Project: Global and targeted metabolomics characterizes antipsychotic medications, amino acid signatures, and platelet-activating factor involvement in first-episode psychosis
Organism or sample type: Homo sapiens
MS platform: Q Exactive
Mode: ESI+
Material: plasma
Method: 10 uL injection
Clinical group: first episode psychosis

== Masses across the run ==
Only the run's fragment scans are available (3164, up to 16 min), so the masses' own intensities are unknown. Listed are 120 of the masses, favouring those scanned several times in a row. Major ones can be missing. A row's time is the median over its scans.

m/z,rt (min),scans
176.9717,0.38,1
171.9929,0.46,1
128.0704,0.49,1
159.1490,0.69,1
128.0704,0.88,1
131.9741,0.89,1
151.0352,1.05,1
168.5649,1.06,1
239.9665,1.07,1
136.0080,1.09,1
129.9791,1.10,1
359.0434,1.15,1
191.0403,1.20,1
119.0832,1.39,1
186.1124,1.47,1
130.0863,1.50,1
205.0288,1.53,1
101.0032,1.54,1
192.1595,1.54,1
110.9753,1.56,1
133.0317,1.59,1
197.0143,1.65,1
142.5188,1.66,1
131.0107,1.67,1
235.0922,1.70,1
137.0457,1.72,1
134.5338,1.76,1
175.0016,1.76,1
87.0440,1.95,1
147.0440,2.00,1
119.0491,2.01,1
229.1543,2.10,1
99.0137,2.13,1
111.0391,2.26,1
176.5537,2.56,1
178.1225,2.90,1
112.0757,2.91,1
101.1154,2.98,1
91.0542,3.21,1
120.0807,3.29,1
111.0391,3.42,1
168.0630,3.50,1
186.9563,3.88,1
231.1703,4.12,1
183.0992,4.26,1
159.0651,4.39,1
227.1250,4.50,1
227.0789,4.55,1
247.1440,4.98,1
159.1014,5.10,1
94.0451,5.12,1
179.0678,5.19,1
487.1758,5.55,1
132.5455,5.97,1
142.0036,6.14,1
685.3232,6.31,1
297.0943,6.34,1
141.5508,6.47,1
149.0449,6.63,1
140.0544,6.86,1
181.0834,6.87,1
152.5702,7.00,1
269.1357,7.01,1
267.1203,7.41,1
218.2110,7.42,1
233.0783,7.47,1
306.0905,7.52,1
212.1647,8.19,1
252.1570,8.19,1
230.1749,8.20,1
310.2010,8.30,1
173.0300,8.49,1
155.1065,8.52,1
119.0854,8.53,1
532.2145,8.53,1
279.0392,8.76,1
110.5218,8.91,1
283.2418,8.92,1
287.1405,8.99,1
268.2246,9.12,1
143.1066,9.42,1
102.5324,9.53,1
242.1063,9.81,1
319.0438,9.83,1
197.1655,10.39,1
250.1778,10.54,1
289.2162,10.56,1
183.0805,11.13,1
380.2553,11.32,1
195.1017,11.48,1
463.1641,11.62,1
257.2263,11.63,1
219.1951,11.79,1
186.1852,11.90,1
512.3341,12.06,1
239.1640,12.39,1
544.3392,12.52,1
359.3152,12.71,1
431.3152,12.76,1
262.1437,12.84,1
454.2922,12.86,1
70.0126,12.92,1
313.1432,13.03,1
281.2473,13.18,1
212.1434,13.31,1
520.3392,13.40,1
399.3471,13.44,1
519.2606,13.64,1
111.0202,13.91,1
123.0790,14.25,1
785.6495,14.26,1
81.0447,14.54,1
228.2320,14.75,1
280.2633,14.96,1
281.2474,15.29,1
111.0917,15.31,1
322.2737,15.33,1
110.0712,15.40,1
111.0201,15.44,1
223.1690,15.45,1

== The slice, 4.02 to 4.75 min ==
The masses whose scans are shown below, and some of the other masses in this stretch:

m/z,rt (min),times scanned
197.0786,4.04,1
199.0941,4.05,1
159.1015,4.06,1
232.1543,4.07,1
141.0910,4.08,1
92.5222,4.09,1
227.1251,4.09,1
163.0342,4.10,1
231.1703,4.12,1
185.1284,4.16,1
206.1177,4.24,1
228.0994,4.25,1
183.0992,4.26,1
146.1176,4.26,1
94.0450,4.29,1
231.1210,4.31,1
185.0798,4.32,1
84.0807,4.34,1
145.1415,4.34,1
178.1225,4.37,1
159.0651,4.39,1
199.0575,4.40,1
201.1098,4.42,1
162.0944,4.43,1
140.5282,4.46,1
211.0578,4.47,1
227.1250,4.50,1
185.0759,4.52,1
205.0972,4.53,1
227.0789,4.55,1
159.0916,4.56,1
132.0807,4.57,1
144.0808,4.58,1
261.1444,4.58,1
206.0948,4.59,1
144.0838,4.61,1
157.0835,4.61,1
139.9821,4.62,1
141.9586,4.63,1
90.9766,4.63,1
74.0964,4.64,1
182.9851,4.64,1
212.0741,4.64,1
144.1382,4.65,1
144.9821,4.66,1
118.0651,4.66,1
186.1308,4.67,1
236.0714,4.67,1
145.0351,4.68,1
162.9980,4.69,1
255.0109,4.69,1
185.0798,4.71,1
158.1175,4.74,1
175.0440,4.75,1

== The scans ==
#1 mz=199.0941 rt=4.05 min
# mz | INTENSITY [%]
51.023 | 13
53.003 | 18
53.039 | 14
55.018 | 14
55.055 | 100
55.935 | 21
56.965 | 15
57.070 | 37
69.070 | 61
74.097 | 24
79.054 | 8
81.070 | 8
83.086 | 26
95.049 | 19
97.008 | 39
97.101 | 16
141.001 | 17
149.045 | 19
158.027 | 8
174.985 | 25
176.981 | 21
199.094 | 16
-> By mass alone: 97.101 C7H13+, 83.086 C6H11+, 69.070 C5H9+, 57.070 C4H9+, 55.055 C4H7+. No confident formula. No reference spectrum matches.

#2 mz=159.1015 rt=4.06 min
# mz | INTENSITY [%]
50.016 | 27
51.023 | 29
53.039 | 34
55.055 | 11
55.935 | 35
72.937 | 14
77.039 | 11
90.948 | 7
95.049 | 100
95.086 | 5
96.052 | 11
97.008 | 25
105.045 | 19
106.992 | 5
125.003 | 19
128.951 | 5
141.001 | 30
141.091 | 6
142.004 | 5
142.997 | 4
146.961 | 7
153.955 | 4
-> C8H15O3+; most likely C8H14O3 as [M+H]+. No structure assigned.

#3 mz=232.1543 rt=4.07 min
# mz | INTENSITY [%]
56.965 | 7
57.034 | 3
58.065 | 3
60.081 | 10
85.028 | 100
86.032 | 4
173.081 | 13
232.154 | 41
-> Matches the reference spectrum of CAR 4:0: C11H21NO4, ion [M+H]+. Class: acylcarnitine.

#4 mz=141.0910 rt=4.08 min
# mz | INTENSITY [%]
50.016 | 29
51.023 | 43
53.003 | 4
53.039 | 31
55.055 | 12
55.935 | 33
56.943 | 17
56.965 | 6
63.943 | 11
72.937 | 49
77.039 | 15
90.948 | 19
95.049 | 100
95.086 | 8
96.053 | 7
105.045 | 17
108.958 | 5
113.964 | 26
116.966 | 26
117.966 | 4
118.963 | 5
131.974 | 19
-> Comes out with scan 2, and the two masses fit one molecule, C8H14O3, as [M+H]+ there and [M+H-H2O]+ here. The ion is then C8H13O2+.

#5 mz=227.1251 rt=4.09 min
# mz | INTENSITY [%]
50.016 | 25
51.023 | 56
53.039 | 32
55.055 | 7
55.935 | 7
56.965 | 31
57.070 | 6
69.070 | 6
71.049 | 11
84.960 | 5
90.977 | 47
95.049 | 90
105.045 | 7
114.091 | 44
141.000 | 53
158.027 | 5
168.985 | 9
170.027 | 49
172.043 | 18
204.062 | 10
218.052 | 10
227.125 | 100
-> Tentative composition C10H20NaO4+. The call may need more than this one scan.

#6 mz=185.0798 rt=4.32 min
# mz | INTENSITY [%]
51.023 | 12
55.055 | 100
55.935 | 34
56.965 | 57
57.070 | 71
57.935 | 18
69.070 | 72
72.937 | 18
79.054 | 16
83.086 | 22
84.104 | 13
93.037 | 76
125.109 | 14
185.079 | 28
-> C9H13O4+; most likely C9H12O4 as [M+H]+. No structure assigned.

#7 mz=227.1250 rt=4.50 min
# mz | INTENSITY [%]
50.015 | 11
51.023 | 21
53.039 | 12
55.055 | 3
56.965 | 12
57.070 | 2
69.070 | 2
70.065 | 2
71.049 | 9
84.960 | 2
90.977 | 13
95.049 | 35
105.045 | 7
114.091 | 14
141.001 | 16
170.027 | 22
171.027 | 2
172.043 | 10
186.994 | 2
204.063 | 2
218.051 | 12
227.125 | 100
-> Tentative composition C10H20NaO4+. The call may need more than this one scan.

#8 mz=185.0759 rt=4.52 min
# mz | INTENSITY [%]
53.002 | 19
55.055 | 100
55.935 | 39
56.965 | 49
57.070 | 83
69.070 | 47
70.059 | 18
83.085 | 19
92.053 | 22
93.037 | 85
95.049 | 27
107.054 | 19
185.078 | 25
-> By mass alone: 83.085 C6H11+, 69.070 C5H9+, 57.070 C4H9+, 55.055 C4H7+. No confident formula. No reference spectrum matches.

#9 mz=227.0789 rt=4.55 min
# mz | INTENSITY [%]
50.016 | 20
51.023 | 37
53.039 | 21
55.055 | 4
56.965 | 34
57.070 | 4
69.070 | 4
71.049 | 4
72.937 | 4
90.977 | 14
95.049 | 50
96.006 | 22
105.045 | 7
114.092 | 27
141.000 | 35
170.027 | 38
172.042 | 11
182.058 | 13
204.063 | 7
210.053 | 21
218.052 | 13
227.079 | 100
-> Mass differences fit NH3 to 210.053, CH3NO to 182.058. Assigned product ions: 95.049 C6H7O+, 51.023 C4H3+. Likely Tryptophan, NC(Cc1c[nH]c2ccccc12)C(=O)O (C11H12N2O2, [M+Na]+). Class: Indoles and derivatives.
Possible structures for C11H12N2O2 [M+Na]+ (probability):
  Tryptophan, NC(Cc1c[nH]c2ccccc12)C(=O)O, p=0.83
  Isotryptophan, NC(Cc1cc2ccccc2[nH]1)C(=O)O, p=0.03
  none of these, p=0.14

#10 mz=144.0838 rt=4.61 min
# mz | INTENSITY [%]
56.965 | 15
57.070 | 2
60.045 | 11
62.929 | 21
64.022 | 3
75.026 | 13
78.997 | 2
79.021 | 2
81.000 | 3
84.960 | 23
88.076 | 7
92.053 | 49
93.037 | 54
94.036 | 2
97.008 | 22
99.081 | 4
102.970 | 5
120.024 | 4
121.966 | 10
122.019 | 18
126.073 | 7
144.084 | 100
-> Mass differences fit H2O to 126.073. No confident formula. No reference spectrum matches.

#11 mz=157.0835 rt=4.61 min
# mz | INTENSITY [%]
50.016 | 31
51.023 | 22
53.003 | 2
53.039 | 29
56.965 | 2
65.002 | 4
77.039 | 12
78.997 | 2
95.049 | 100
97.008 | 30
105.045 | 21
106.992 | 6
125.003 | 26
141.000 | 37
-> Tentative composition C6H14NaO3+. The call may need more than this one scan.

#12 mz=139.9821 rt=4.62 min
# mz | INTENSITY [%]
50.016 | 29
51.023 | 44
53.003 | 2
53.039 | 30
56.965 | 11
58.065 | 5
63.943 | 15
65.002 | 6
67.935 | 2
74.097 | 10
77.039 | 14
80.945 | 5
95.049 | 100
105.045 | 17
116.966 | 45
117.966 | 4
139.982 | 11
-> No confident formula. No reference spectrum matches.

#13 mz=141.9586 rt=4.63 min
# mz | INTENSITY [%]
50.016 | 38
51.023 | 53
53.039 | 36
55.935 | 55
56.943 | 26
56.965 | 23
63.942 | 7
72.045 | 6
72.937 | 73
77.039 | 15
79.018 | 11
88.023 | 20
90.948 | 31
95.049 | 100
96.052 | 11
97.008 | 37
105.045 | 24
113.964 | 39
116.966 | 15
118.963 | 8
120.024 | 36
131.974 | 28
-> Probably not a sample metabolite as such: iron adduct ion, FeC3H4NO2+.

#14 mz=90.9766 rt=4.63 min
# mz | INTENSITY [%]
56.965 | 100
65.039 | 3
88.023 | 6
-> Reads as salt cluster ion. This scan alone may not settle the call.

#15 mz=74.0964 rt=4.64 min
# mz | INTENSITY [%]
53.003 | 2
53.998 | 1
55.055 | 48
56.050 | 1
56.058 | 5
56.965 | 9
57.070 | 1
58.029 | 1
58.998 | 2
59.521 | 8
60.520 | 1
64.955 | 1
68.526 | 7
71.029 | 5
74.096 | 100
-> Tentative composition C4H12N+.

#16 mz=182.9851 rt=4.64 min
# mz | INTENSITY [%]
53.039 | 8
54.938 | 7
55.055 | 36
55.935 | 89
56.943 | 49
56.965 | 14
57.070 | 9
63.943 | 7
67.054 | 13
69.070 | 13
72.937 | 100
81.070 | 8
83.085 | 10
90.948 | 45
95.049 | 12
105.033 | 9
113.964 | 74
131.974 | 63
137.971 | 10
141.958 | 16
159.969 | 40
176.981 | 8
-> Reads as inorganic or metal-containing ion.

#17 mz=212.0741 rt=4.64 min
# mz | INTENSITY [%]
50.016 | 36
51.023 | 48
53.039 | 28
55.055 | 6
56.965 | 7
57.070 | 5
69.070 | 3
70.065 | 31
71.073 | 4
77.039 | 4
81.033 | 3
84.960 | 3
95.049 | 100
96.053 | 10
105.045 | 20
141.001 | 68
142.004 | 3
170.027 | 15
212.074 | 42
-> Mass differences fit C3H6 to 170.027. Tentative composition C10H14NO2S+.
Possible structures for C10H13NO2S [M+H]+ (probability):
  1-(benzenesulfonyl)pyrrolidine, O=S(=O)(c1ccccc1)N1CCCC1, p=0.44
  none of these, p=0.56

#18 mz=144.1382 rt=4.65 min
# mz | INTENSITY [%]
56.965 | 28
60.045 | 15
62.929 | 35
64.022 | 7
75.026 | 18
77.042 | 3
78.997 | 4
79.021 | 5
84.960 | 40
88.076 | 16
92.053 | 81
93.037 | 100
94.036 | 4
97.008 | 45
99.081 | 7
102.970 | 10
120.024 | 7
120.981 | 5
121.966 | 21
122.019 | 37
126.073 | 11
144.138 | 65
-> Mass differences fit C4H8 to 88.076. Fragment formulas: 99.081 C6H11O+, 88.076 C4H10NO+, 60.045 C2H6NO+. C8H18NO+; most likely C8H17NO as [M+H]+. No structure assigned. Much of the strong signal is not assigned to this ion.

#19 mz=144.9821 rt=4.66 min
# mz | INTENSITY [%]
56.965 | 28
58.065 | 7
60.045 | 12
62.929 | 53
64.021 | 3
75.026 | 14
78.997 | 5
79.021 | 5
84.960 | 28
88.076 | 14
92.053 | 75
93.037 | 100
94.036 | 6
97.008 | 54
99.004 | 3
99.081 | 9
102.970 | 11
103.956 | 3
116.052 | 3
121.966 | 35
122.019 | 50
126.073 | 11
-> No confident formula. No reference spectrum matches.

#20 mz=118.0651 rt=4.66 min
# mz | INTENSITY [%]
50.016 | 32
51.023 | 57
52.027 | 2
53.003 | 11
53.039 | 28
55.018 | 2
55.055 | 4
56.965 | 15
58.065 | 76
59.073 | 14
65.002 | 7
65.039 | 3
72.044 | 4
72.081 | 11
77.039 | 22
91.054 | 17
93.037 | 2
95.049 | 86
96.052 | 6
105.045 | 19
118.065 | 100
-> Mass differences fit HCN to 91.054. Composition C8H8N+; not identified further.

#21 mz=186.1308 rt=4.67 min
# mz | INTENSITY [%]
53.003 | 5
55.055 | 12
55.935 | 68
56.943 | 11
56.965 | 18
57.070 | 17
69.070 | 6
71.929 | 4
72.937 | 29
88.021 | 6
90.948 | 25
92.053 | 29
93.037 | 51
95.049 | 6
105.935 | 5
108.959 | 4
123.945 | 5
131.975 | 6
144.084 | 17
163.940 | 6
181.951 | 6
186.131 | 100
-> Mass differences fit C3H6 to 144.084. By mass alone: 69.070 C5H9+, 57.070 C4H9+, 55.055 C4H7+. No confident formula. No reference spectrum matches.

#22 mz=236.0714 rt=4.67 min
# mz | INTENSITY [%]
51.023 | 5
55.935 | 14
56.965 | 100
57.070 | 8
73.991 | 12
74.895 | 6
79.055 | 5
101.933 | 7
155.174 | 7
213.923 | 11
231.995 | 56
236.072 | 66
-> By mass alone: 79.055 C6H7+, 57.070 C4H9+. No confident formula. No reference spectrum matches.

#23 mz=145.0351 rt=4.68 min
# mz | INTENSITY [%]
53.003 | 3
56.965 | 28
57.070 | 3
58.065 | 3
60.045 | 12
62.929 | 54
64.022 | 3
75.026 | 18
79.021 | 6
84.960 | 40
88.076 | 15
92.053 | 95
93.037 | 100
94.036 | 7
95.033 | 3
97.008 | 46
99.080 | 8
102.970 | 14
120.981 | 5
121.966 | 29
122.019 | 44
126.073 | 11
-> No confident formula. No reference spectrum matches.

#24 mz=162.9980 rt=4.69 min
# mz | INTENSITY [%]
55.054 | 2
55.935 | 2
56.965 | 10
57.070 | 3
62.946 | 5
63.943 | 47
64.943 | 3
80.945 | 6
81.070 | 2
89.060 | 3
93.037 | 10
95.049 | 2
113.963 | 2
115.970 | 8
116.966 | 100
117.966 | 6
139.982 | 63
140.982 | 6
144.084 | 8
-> Reads as inorganic or metal-containing ion.

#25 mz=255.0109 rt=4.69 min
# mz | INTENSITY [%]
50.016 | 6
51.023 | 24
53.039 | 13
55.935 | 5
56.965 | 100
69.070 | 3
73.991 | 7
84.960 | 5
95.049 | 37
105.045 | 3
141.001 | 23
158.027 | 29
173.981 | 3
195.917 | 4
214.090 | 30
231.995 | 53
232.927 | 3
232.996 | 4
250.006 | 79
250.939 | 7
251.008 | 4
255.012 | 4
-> By mass alone: 53.039 C4H5+, 51.023 C4H3+. No confident formula. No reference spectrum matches.

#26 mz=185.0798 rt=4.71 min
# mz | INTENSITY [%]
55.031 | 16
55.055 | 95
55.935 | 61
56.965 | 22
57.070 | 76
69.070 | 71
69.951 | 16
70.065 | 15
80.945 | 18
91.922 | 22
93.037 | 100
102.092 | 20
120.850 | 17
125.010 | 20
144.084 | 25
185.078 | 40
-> By mass alone: 69.070 C5H9+, 57.070 C4H9+, 55.055 C4H7+. No confident formula. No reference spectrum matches.

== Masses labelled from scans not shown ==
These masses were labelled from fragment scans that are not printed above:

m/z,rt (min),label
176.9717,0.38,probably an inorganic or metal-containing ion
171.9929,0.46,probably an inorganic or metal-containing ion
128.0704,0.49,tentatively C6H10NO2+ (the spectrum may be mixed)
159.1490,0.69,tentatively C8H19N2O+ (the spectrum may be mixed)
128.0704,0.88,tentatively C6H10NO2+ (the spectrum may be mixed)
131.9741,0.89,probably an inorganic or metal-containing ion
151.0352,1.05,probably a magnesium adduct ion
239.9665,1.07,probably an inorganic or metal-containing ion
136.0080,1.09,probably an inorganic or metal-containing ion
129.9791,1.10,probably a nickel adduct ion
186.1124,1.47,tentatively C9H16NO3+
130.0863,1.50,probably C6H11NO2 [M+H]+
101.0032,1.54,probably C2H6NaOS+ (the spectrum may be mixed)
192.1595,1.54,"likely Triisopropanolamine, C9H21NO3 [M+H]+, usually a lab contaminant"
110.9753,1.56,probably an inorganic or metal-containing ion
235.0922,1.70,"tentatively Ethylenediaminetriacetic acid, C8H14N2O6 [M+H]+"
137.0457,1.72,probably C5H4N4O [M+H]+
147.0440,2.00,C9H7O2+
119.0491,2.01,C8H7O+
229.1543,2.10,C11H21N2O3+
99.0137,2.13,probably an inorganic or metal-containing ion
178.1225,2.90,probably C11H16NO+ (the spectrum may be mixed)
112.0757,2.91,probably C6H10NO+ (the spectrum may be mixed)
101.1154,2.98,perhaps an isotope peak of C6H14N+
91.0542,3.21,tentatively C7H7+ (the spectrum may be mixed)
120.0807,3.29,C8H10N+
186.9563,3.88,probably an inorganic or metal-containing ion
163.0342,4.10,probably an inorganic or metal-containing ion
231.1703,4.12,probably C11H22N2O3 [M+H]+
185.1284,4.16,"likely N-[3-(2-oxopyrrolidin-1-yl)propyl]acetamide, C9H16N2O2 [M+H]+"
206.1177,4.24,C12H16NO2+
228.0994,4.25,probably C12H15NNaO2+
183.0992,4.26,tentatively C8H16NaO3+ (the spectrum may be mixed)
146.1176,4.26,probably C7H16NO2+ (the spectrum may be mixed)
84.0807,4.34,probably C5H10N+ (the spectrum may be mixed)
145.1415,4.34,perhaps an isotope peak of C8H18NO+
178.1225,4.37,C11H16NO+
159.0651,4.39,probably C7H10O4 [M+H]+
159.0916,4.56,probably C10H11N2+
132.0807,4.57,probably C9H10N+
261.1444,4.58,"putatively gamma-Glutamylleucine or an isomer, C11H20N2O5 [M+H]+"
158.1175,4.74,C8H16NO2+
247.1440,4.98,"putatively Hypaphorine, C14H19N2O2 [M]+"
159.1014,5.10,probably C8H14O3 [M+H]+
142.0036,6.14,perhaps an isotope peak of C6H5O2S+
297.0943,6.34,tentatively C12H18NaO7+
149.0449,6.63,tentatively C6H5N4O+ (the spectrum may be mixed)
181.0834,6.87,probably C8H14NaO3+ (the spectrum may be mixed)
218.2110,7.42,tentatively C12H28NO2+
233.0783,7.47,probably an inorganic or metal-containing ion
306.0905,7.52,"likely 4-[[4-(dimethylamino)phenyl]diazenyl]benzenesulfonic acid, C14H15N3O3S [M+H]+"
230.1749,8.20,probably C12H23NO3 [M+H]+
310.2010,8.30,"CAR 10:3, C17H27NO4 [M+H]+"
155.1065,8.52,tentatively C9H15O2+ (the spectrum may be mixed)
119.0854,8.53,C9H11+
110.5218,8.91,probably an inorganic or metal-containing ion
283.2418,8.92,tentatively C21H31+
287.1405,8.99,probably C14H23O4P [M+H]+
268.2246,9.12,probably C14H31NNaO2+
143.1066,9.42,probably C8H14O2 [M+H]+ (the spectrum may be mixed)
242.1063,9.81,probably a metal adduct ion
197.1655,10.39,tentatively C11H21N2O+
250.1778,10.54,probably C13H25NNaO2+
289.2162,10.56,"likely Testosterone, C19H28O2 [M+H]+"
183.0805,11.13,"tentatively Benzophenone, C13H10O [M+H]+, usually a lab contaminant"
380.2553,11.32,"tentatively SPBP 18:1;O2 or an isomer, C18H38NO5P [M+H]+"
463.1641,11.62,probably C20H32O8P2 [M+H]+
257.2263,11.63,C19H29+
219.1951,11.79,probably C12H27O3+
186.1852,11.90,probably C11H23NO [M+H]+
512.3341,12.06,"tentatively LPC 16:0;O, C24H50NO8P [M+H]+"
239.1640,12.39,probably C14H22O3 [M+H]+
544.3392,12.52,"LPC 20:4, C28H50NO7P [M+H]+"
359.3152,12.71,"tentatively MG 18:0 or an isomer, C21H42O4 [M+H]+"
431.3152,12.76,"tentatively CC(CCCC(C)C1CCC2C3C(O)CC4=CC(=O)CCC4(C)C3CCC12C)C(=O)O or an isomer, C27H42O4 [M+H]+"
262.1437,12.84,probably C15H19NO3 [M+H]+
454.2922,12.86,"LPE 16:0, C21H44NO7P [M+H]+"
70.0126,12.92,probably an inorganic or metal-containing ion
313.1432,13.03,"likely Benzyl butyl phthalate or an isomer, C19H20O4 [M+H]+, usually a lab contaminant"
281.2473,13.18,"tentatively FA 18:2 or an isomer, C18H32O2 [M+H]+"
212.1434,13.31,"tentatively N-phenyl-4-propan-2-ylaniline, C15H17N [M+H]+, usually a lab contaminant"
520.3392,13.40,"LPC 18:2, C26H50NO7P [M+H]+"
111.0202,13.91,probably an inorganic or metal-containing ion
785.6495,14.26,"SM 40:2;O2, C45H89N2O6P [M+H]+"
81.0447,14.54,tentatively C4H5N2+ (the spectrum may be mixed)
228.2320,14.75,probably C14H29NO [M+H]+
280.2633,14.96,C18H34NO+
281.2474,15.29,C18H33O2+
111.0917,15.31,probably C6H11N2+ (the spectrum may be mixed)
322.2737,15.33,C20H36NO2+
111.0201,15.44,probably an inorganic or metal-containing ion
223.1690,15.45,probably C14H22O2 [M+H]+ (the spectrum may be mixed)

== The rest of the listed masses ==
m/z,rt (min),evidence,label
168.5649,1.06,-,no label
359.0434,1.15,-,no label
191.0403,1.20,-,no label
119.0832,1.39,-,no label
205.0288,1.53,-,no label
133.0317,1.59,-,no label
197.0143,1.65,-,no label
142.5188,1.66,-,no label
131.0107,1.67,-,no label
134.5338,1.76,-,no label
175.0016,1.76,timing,probably [M+K]+ of the molecule that gives 137.0457 (C5H4N4O)
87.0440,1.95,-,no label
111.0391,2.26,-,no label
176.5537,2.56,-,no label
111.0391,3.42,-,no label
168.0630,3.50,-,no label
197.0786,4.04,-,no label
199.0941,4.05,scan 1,no label
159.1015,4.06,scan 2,probably C8H14O3 [M+H]+
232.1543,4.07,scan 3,"putatively CAR 4:0, C11H21NO4 [M+H]+"
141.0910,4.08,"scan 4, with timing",probably [M+H-H2O]+ of the molecule that gives 159.1015 (C8H14O3)
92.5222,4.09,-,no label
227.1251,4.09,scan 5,tentatively C10H20NaO4+
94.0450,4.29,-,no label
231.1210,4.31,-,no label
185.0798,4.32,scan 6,probably C9H12O4 [M+H]+
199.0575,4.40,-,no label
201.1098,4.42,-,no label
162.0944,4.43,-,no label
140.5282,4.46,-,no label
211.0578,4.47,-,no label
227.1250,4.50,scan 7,tentatively C10H20NaO4+
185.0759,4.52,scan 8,no label
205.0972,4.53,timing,probably [M+H]+ of the molecule that gives 227.0789 (likely Tryptophan)
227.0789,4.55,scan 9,"likely Tryptophan, C11H12N2O2 [M+Na]+"
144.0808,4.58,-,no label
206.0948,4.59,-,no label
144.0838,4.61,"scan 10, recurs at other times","no label (perhaps background, or a peak's tail)"
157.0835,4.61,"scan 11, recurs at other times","tentatively C6H14NaO3+ (perhaps background, or a peak's tail)"
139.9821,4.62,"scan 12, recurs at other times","no label (perhaps background, or a peak's tail)"
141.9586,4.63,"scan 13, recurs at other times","probably an iron adduct ion (perhaps background, or a peak's tail)"
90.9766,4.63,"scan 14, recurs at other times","probably a salt cluster ion (perhaps background, or a peak's tail)"
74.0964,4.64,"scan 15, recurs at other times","tentatively C4H12N+ (perhaps background, or a peak's tail)"
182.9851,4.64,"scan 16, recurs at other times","probably an inorganic or metal-containing ion (perhaps background, or a peak's tail)"
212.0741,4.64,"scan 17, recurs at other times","tentatively C10H14NO2S+ (perhaps background, or a peak's tail)"
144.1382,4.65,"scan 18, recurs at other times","probably C8H17NO [M+H]+ (the spectrum may be mixed) (perhaps background, or a peak's tail)"
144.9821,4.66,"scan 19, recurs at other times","no label (perhaps background, or a peak's tail)"
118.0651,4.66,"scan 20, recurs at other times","probably C8H8N+ (perhaps background, or a peak's tail)"
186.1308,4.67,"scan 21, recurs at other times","no label (perhaps background, or a peak's tail)"
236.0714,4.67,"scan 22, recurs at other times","no label (perhaps background, or a peak's tail)"
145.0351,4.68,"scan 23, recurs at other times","no label (perhaps background, or a peak's tail)"
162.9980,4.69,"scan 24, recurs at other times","probably an inorganic or metal-containing ion (perhaps background, or a peak's tail)"
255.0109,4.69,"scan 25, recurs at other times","no label (perhaps background, or a peak's tail)"
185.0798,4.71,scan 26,no label
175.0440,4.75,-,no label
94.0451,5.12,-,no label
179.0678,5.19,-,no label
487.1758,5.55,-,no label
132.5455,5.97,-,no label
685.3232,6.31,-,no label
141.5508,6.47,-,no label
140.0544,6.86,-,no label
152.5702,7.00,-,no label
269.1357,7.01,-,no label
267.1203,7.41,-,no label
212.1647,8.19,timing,probably [M+H-H2O]+ of the molecule that gives 230.1749 (C12H23NO3)
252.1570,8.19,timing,probably [M+Na]+ of the molecule that gives 230.1749 (C12H23NO3)
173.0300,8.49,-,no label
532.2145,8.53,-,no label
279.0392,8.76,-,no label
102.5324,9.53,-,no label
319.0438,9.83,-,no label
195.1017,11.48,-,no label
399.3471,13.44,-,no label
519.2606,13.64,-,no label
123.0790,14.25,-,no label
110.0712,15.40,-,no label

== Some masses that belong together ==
- At 1.72 min, 2 masses probably come from one molecule, C5H4N4O: 137.0457 [M+H]+ and 175.0016 [M+K]+.
- At 4.06 min, 2 masses probably come from one molecule, C8H14O3: 159.1015 [M+H]+ and 141.0910 [M+H-H2O]+.
- At 4.55 min, 2 masses probably come from one molecule, likely Tryptophan (C11H12N2O2): 227.0789 [M+Na]+ and 205.0972 [M+H]+.
- At 8.20 min, 3 masses probably come from one molecule, C12H23NO3: 230.1749 [M+H]+, 252.1570 [M+Na]+ and 212.1647 [M+H-H2O]+.